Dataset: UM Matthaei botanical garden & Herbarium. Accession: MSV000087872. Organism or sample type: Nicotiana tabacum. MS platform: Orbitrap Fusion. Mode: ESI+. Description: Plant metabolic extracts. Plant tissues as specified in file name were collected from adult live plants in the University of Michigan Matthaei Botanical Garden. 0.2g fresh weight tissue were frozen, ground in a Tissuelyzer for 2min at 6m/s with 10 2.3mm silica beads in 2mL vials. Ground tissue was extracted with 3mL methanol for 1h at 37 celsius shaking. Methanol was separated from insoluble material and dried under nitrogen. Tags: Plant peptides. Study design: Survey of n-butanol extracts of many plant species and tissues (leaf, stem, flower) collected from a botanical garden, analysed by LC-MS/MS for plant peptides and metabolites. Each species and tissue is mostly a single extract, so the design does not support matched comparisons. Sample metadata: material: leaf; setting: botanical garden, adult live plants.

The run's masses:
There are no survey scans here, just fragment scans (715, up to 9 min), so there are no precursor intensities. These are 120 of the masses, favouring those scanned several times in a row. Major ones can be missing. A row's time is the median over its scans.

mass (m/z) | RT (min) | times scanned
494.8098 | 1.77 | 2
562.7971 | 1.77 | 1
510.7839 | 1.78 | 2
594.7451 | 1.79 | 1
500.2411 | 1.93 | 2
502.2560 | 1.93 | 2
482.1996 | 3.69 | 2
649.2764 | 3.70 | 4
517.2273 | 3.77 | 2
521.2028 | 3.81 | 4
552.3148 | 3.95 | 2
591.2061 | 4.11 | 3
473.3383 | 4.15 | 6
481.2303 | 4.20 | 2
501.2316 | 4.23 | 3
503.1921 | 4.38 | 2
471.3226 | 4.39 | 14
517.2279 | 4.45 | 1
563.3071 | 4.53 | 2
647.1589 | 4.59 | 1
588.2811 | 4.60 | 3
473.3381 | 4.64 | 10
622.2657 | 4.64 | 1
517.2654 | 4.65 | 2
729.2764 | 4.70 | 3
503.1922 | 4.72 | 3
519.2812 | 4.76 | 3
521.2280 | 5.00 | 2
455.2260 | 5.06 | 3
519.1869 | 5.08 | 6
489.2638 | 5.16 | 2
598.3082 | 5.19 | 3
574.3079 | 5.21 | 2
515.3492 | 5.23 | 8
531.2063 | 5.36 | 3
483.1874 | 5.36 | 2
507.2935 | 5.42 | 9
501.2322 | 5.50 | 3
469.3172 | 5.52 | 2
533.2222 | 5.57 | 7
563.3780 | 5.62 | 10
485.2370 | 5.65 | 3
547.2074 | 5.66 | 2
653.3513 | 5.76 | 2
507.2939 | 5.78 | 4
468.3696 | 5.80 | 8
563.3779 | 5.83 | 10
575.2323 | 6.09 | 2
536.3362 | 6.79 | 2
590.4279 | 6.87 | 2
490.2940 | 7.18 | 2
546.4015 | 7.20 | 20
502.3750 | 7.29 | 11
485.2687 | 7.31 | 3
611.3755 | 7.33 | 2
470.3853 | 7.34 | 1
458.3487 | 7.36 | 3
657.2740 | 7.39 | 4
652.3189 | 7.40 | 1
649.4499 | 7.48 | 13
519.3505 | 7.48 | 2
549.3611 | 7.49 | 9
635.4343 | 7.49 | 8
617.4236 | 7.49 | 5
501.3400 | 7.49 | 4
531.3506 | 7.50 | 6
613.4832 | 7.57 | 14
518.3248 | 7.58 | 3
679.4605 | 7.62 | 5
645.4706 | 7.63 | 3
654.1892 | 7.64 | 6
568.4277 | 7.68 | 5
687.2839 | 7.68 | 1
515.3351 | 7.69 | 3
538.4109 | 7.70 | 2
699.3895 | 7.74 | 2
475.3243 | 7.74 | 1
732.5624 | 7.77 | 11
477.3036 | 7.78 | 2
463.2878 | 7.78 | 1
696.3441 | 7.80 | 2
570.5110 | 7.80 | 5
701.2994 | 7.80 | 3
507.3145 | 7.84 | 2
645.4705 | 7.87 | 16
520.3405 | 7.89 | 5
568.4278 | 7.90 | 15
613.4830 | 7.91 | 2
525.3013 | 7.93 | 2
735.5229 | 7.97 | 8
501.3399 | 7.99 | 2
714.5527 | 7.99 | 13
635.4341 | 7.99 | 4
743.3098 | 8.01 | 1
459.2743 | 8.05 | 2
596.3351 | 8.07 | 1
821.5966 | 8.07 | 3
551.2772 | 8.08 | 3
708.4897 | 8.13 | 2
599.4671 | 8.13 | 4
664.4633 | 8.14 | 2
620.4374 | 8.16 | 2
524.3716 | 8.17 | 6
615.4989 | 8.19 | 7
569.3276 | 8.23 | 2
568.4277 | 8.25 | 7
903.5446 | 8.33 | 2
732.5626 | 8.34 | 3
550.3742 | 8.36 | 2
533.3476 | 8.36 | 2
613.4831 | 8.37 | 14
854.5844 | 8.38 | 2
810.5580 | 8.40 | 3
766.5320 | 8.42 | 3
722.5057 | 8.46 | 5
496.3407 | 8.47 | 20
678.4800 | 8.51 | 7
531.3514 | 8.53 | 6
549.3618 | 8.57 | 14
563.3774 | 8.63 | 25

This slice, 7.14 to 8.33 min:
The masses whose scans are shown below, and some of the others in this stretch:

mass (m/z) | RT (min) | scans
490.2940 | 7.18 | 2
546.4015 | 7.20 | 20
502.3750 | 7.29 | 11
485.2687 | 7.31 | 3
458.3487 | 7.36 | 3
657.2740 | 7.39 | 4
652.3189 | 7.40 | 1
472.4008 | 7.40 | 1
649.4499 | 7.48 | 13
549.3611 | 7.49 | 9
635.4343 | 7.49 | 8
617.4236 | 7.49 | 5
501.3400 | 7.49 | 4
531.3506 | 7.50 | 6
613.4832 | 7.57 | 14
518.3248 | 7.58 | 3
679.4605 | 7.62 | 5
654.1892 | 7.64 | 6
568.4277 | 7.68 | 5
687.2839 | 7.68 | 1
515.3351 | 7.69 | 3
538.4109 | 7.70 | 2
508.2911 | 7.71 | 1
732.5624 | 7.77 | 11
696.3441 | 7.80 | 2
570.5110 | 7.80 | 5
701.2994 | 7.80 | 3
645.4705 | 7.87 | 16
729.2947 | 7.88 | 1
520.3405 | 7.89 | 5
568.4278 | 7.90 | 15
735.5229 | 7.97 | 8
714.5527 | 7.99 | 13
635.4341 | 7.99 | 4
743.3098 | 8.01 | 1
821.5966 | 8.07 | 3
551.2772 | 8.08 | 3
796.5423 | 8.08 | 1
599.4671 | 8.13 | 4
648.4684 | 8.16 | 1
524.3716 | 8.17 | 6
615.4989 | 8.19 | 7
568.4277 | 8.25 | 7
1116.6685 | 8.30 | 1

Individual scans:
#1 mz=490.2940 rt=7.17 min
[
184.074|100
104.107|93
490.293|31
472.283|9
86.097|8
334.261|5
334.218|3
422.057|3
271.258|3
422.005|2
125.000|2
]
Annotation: Level 3: LPC 16:3 | C24H44NO7P | [M+H]+.
Peak formulas, by exact mass: 86.097: C5H12N+; 104.107: C5H14NO+; 184.074: C5H15NO4P+; 472.283: C24H43NO6P+ loss of H2O; 490.293: precursor

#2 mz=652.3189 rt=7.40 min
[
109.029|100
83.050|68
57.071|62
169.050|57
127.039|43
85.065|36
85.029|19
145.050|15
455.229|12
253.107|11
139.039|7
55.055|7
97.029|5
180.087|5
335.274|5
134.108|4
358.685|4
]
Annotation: C29H50NO15+; most likely C29H46O15 as [M+NH4]+. No structure assigned. Estimated probability 0.99. Likely class: Saccharolipids.
Peak formulas, by exact mass: 55.055: C4H7+; 57.071: C4H9+; 83.050: C5H7O+; 85.029: C4H5O2+; 85.065: C5H9O+; 97.029: C5H5O2+; 109.029: C6H5O2+; 127.039: C6H7O3+; 139.039: C7H7O3+; 145.050: C6H9O4+; 169.050: C8H9O4+; 180.087: C6H14NO5+; 253.107: C13H17O5+; 335.274: C25H35+; 455.229: C23H35O9+

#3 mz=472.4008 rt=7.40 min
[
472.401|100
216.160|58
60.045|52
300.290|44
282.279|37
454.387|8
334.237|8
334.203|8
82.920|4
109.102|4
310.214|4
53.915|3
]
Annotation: Tentatively the lipid Cer 27:1;O4 (C27H53NO5, [M+H]+). Estimated probability 0.65.
Peak formulas, by exact mass: 60.045: C2H6NO+; 109.102: C8H13+; 216.160: C11H22NO3+; 282.279: C18H36NO+; 300.290: C18H38NO2+; 472.401: precursor

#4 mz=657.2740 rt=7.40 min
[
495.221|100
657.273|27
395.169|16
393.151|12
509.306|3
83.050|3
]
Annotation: Appears at about the same time as scan 2, and together they fit one molecule, C29H46O15, as [M+NH4]+ there and [M+Na]+ here. That would make the ion C29H46NaO15+.
Peak formulas, by exact mass: 395.169: C18H28NaO8+; 495.221: C23H36NaO10+; 657.273: precursor

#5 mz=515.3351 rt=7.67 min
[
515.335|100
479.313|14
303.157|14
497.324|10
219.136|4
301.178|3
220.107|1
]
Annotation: Formula candidates: C29H48NaO6+, score 0.66; C26H47N2O8+, score 0.21. The first would be C29H48O6 as [M+Na]+. Under C29H48NaO6+: fragment formulas: 497.324 C29H46NaO5+, 303.157 C16H24NaO4+, 301.178 C17H26NaO3+, 219.136 C12H20NaO2+. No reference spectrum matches.

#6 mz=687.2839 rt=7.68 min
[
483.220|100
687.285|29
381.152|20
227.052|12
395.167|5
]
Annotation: [M+Na]+ of C30H48O16; probably O-acyl sugar AS13, CCC(C)C(=O)OC1C(COC(C)=O)OC(OC2(CO)OC(CO)C(OC(C)=O)C2O)C(OC(=O)C(C)C)C1OC(=O)C(C)CC or a near isomer. Estimated probability 0.79.
Ranked candidates for C30H48O16 [M+Na]+: 0.28 O-acyl sugar AS13, CCC(C)C(=O)OC1C(COC(C)=O)OC(OC2(CO)OC(CO)C(OC(C)=O)C2O)C(OC(=O)C(C)C)C1OC(=O)C(C)CC; 0.72 other
Peak formulas, by exact mass: 381.152: C17H26NaO8+; 483.220: C22H36NaO10+; 687.285: precursor

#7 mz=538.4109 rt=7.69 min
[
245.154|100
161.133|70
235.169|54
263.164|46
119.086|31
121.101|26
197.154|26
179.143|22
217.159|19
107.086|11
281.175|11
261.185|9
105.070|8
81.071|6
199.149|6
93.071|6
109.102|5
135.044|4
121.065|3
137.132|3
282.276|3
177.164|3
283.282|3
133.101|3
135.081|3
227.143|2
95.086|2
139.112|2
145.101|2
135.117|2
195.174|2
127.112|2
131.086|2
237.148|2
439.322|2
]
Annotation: Ion formula probably C31H56NO6+. Estimated probability 0.53.
Peak formulas, by exact mass: 81.071: C6H9+; 93.071: C7H9+; 105.070: C8H9+; 107.086: C8H11+; 109.102: C8H13+; 119.086: C9H11+; 121.101: C9H13+; 135.044: C8H7O2+; 161.133: C12H17+; 179.143: C12H19O+; 197.154: C12H21O2+; 199.149: C15H19+; 217.159: C15H21O+; 235.169: C15H23O2+; 245.154: C16H21O2+; 263.164: C16H23O3+; 281.175: C16H25O4+

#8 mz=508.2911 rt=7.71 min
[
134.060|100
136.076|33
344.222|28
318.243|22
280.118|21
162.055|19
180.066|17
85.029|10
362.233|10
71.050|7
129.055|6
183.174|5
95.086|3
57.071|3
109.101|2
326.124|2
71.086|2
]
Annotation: C27H42NO8+; most likely C27H41NO8 as [M+H]+. No structure assigned. Estimated probability 0.93.
Ranked candidates for C27H41NO8 [M+H]+: 0.19 CCCCCCCCCCCC(=O)NC(=Cc1ccc(OC2OC(C)C(O)C(O)C2O)cc1)C(=O)O (in silico); 0.81 other
Peak formulas, by exact mass: 71.050: C4H7O+; 85.029: C4H5O2+; 129.055: C6H9O3+; 134.060: C8H8NO+; 136.076: C8H10NO+; 162.055: C9H8NO2+; 180.066: C9H10NO3+; 183.174: C12H23O+; 280.118: C14H18NO5+; 318.243: C20H32NO2+; 344.222: C21H30NO3+; 362.233: C21H32NO4+

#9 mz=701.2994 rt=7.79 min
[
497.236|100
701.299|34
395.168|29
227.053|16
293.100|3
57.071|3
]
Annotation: [M+Na]+ of C31H50O16: O-acyl sugar AS14, CCCC(C)C(=O)OC1C(COC(C)=O)OC(OC2(CO)OC(CO)C(OC(C)=O)C2O)C(OC(=O)C(C)C)C1OC(=O)C(C)CC, or an isomer much like it. Estimated probability 0.97. Likely class: Saccharolipids.
Ranked candidates for C31H50O16 [M+Na]+: 0.37 O-acyl sugar AS14, CCCC(C)C(=O)OC1C(COC(C)=O)OC(OC2(CO)OC(CO)C(OC(C)=O)C2O)C(OC(=O)C(C)C)C1OC(=O)C(C)CC; 0.03 CCC(C)C(=O)OC1C(COC(C)=O)OC(OC2(CO)OC(COC(C)=O)C(O)C2O)C(OC(=O)C(C)CC)C1OC(=O)C(C)CC (in silico); 0.60 other
Peak formulas, by exact mass: 227.053: C8H12NaO6+; 395.168: C18H28NaO8+; 497.236: C23H38NaO10+; 701.299: precursor

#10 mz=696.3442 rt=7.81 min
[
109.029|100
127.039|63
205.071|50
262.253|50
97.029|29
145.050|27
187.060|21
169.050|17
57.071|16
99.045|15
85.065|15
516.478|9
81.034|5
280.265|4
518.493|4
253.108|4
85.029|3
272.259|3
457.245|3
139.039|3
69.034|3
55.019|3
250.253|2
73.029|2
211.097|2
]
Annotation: Elutes with scan 9, and together they fit one molecule, C31H50O16, as [M+Na]+ there and [M+NH4]+ here. That would make the ion C31H54NO16+.
Peak formulas, by exact mass: 57.071: C4H9+; 81.034: C5H5O+; 85.065: C5H9O+; 97.029: C5H5O2+; 99.045: C5H7O2+; 109.029: C6H5O2+; 127.039: C6H7O3+; 145.050: C6H9O4+; 169.050: C8H9O4+; 187.060: C8H11O5+; 205.071: C8H13O6+; 262.253: C18H32N+; 280.265: C18H34NO+

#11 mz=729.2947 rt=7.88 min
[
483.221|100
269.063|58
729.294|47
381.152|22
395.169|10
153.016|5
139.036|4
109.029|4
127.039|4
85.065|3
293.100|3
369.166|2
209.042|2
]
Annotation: Formula candidates: C32H50NaO17+, score 0.21. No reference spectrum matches.

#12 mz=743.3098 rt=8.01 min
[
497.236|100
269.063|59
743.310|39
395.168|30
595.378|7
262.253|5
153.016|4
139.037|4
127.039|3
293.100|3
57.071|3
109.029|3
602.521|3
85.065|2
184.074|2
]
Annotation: Ion formula probably C33H52NaO17+. Estimated probability 0.75.
Peak formulas, by exact mass: 153.016: C5H6NaO4+; 269.063: C10H14NaO7+; 497.236: C23H38NaO10+; 743.310: precursor

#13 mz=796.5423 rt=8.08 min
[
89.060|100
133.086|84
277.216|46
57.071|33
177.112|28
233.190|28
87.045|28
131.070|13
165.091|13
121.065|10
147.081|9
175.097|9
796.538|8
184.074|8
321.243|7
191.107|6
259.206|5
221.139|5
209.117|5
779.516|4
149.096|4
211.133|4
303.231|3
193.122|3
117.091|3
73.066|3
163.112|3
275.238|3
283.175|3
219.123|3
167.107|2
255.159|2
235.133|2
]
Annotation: C40H78NO14+; most likely C40H74O14 as [M+NH4]+. No structure assigned. Estimated probability 0.98.
Ranked candidates for C40H74O14 [M+NH4]+: 0.48 Triton X-100.13, CC(C)(C)CC(C)(C)c1ccc(OCCOCCOCCOCCOCCOCCOCCOCCOCCOCCOCCOCCOCCO)cc1; 0.15 CCCCCCCCc1ccc(OCCOCCOCCOCCOCCOCCOCCOCCOCCOCCOCCOCCOCCO)cc1; 0.37 other
Peak formulas, by exact mass: 57.071: C4H9+; 87.045: C4H7O2+; 89.060: C4H9O2+; 121.065: C8H9O+; 131.070: C6H11O3+; 133.086: C6H13O3+; 147.081: C10H11O+; 149.096: C10H13O+; 165.091: C10H13O2+; 175.097: C8H15O4+; 177.112: C8H17O4+; 191.107: C12H15O2+; 209.117: C12H17O3+; 211.133: C12H19O3+; 221.139: C10H21O5+; 233.190: C16H25O+; 259.206: C18H27O+; 277.216: C18H29O2+; 321.243: C20H33O3+; 779.516: C40H75O14+ loss of NH3; 796.538: precursor

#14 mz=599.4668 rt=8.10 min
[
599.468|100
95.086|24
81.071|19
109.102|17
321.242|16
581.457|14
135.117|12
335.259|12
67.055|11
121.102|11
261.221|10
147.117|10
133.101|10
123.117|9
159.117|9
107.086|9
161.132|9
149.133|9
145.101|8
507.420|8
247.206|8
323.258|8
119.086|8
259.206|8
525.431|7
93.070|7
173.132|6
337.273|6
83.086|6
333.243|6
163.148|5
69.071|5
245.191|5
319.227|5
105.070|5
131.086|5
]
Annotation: Ion formula probably C38H63O5+.
Peak formulas, by exact mass: 67.055: C5H7+; 69.071: C5H9+; 81.071: C6H9+; 83.086: C6H11+; 93.070: C7H9+; 95.086: C7H11+; 105.070: C8H9+; 107.086: C8H11+; 109.102: C8H13+; 119.086: C9H11+; 121.102: C9H13+; 123.117: C9H15+; 131.086: C10H11+; 133.101: C10H13+; 135.117: C10H15+; 145.101: C11H13+; 147.117: C11H15+; 149.133: C11H17+; 159.117: C12H15+; 161.132: C12H17+; 163.148: C12H19+; 173.132: C13H17+; 245.191: C17H25O+; 247.206: C17H27O+; 259.206: C18H27O+; 261.221: C18H29O+; 319.227: C20H31O3+; 321.242: C20H33O3+; 323.258: C20H35O3+; 333.243: C21H33O3+; 335.259: C21H35O3+; 507.420: C35H55O2+ loss of C3H8O3; 525.431: C35H57O3+ loss of C3H6O2; 581.457: C38H61O4+ loss of H2O; 599.468: precursor

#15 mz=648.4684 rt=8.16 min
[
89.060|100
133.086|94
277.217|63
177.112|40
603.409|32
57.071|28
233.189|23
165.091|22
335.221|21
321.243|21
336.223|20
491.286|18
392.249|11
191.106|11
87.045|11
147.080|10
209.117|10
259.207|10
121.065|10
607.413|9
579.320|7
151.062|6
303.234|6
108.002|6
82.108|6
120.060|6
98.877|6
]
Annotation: C34H66NO10+; most likely C34H62O10 as [M+NH4]+. No structure assigned. Estimated probability 0.93.
Ranked candidates for C34H62O10 [M+NH4]+: 0.19 CCOCCOCCOCCOCCOCCOCCOCCOCCOCCOc1ccc(C(C)(C)CC(C)(C)C)cc1 (in silico); 0.81 other
Peak formulas, by exact mass: 57.071: C4H9+; 87.045: C4H7O2+; 121.065: C8H9O+; 147.080: C10H11O+; 165.091: C10H13O2+; 259.207: C18H27O+; 277.217: C18H29O2+; 303.234: C20H31O2+; 321.243: C20H33O3+; 491.286: C24H43O10+

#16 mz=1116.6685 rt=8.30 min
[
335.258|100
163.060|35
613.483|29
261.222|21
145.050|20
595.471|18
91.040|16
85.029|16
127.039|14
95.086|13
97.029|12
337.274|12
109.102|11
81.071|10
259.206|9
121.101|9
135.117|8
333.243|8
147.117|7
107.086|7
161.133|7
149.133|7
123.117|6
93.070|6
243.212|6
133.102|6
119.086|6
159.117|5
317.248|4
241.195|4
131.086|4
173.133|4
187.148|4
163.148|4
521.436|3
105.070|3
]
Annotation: Low-mass fragments fit 161.133 C12H17+, 159.117 C12H15+, 149.133 C11H17+, 147.117 C11H15+, 135.117 C10H15+, 133.102 C10H13+, 123.117 C9H15+, 121.101 C9H13+, 119.086 C9H11+, 109.102 C8H13+, 107.086 C8H11+, 97.029 C5H5O2+, 95.086 C7H11+, 93.070 C7H9+, 91.040 C3H7O3+, 85.029 C4H5O2+, 81.071 C6H9+. No confident formula. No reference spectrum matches.

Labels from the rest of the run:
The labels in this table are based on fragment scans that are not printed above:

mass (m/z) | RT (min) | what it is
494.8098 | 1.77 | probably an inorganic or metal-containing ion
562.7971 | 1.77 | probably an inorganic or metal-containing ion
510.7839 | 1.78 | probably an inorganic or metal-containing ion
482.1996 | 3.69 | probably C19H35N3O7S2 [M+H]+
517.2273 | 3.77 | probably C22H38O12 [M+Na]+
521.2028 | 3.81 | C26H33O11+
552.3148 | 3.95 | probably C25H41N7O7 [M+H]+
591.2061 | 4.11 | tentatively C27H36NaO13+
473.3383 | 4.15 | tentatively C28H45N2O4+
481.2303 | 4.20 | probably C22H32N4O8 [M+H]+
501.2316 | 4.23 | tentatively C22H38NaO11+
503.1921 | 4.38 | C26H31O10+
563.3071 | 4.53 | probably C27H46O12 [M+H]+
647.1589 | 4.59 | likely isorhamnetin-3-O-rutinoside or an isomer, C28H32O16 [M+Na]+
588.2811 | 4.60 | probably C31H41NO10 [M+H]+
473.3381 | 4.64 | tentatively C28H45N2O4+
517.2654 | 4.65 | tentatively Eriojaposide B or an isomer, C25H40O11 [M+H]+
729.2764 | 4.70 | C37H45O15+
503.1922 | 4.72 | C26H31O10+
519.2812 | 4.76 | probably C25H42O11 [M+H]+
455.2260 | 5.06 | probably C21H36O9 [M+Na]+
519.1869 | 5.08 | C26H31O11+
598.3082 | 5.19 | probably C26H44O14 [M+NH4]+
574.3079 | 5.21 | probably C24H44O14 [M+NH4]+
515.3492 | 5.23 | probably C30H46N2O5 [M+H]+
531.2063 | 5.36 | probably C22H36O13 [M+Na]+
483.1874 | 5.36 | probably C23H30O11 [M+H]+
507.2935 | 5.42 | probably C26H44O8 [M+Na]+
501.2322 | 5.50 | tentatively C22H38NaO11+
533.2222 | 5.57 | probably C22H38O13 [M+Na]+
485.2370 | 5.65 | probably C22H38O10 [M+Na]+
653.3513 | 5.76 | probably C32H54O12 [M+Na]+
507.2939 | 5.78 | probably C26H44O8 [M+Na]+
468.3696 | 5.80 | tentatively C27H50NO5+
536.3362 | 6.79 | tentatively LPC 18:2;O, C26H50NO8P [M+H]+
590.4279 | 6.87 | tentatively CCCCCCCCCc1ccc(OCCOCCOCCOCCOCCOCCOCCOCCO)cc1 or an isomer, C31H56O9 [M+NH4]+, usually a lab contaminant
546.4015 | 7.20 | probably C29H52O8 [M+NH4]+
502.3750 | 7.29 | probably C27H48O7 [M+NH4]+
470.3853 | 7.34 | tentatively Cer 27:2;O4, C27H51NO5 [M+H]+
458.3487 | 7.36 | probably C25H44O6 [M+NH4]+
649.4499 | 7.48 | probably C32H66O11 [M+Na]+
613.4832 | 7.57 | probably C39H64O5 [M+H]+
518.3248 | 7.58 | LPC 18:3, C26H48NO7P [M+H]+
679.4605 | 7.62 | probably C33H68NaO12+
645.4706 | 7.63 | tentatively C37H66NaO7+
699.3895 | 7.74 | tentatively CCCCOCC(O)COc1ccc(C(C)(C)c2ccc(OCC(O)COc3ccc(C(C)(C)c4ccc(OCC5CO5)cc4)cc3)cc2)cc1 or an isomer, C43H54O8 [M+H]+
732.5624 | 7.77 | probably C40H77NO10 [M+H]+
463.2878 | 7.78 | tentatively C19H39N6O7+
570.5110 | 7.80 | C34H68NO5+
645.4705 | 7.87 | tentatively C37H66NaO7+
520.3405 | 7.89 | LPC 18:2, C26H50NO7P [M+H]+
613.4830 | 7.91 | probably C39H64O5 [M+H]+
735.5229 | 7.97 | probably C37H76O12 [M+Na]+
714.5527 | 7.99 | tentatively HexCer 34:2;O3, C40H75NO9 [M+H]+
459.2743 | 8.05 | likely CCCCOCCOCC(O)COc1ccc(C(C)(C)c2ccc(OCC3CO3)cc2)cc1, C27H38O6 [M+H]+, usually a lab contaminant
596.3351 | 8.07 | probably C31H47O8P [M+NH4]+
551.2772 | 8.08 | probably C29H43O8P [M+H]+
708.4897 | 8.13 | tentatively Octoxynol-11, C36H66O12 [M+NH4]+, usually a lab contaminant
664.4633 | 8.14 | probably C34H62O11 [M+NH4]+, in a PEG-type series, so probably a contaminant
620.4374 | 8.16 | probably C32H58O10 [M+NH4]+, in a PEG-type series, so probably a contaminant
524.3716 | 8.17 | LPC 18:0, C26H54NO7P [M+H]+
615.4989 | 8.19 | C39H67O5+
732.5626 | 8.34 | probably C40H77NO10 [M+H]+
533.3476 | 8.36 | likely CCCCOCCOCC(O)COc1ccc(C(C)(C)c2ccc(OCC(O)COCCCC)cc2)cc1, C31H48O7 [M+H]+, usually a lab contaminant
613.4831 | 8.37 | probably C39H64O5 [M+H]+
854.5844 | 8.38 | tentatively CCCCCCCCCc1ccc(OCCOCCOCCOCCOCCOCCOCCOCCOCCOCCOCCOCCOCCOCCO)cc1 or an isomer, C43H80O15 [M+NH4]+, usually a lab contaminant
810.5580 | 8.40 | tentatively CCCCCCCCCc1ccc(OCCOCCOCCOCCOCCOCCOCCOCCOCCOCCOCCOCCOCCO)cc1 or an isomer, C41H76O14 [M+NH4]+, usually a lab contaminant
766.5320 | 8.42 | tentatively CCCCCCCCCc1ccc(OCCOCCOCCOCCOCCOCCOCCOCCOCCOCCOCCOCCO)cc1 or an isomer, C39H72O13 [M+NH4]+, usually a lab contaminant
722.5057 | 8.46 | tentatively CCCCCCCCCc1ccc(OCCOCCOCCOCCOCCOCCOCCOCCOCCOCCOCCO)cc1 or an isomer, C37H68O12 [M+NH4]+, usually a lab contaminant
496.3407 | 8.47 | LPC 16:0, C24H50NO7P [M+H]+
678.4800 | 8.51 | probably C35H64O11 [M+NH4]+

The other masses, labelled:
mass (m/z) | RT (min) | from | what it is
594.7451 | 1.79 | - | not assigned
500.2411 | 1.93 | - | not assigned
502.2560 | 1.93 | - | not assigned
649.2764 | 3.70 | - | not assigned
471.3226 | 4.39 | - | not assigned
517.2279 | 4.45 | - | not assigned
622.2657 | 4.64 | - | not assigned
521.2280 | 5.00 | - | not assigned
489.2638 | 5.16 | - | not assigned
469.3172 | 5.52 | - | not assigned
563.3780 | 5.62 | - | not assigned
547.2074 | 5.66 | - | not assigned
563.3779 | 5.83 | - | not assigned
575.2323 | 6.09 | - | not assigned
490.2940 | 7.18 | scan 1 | LPC 16:3, C24H44NO7P [M+H]+
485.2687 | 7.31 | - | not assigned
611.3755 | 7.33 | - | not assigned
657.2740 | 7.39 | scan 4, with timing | probably [M+Na]+ of the molecule that gives 652.3189 (C29H46O15)
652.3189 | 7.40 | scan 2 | probably C29H46O15 [M+NH4]+
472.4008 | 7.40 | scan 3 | tentatively Cer 27:1;O4, C27H53NO5 [M+H]+
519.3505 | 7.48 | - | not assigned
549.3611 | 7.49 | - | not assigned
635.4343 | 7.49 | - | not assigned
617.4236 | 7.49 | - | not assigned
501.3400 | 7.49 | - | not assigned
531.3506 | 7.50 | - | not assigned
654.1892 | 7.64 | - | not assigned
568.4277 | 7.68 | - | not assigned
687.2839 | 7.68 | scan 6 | likely O-acyl sugar AS13 or an isomer, C30H48O16 [M+Na]+
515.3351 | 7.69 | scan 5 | not assigned
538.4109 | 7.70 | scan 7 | tentatively C31H56NO6+
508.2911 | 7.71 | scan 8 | probably C27H41NO8 [M+H]+
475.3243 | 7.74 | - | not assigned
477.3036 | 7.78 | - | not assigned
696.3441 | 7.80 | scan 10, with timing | probably [M+NH4]+ of the molecule that gives 701.2994 (O-acyl sugar AS14 or an isomer)
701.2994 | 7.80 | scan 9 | O-acyl sugar AS14 or an isomer, C31H50O16 [M+Na]+
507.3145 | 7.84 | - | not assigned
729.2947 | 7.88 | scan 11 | not assigned
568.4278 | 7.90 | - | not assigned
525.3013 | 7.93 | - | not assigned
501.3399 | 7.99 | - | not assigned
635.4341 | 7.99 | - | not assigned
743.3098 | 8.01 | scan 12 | tentatively C33H52NaO17+
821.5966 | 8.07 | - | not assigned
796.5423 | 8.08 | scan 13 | probably C40H74O14 [M+NH4]+, in a PEG-type series, so probably a contaminant
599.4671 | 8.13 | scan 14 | tentatively C38H63O5+
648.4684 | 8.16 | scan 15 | probably C34H62O10 [M+NH4]+
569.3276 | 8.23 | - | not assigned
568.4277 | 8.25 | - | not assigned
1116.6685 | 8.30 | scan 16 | not assigned
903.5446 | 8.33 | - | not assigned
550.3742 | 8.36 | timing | probably [M+NH4]+ of the molecule that gives 533.3476 (C31H48O7), usually a lab contaminant
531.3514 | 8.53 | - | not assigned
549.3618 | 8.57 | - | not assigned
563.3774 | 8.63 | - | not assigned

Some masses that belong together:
- At 7.40 min, 2 masses probably come from one molecule, C29H46O15: 652.3189 [M+NH4]+ and 657.2740 [M+Na]+.
- At 7.80 min, 2 masses probably come from one molecule, O-acyl sugar AS14 or an isomer (C31H50O16): 701.2994 [M+Na]+ and 696.3441 [M+NH4]+.
- At 8.36 min, 2 masses probably come from one molecule, likely CCCCOCCOCC(O)COc1ccc(C(C)(C)c2ccc(OCC(O)COCCCC)cc2)cc1 (C31H48O7), usually a lab contaminant: 533.3476 [M+H]+ and 550.3742 [M+NH4]+.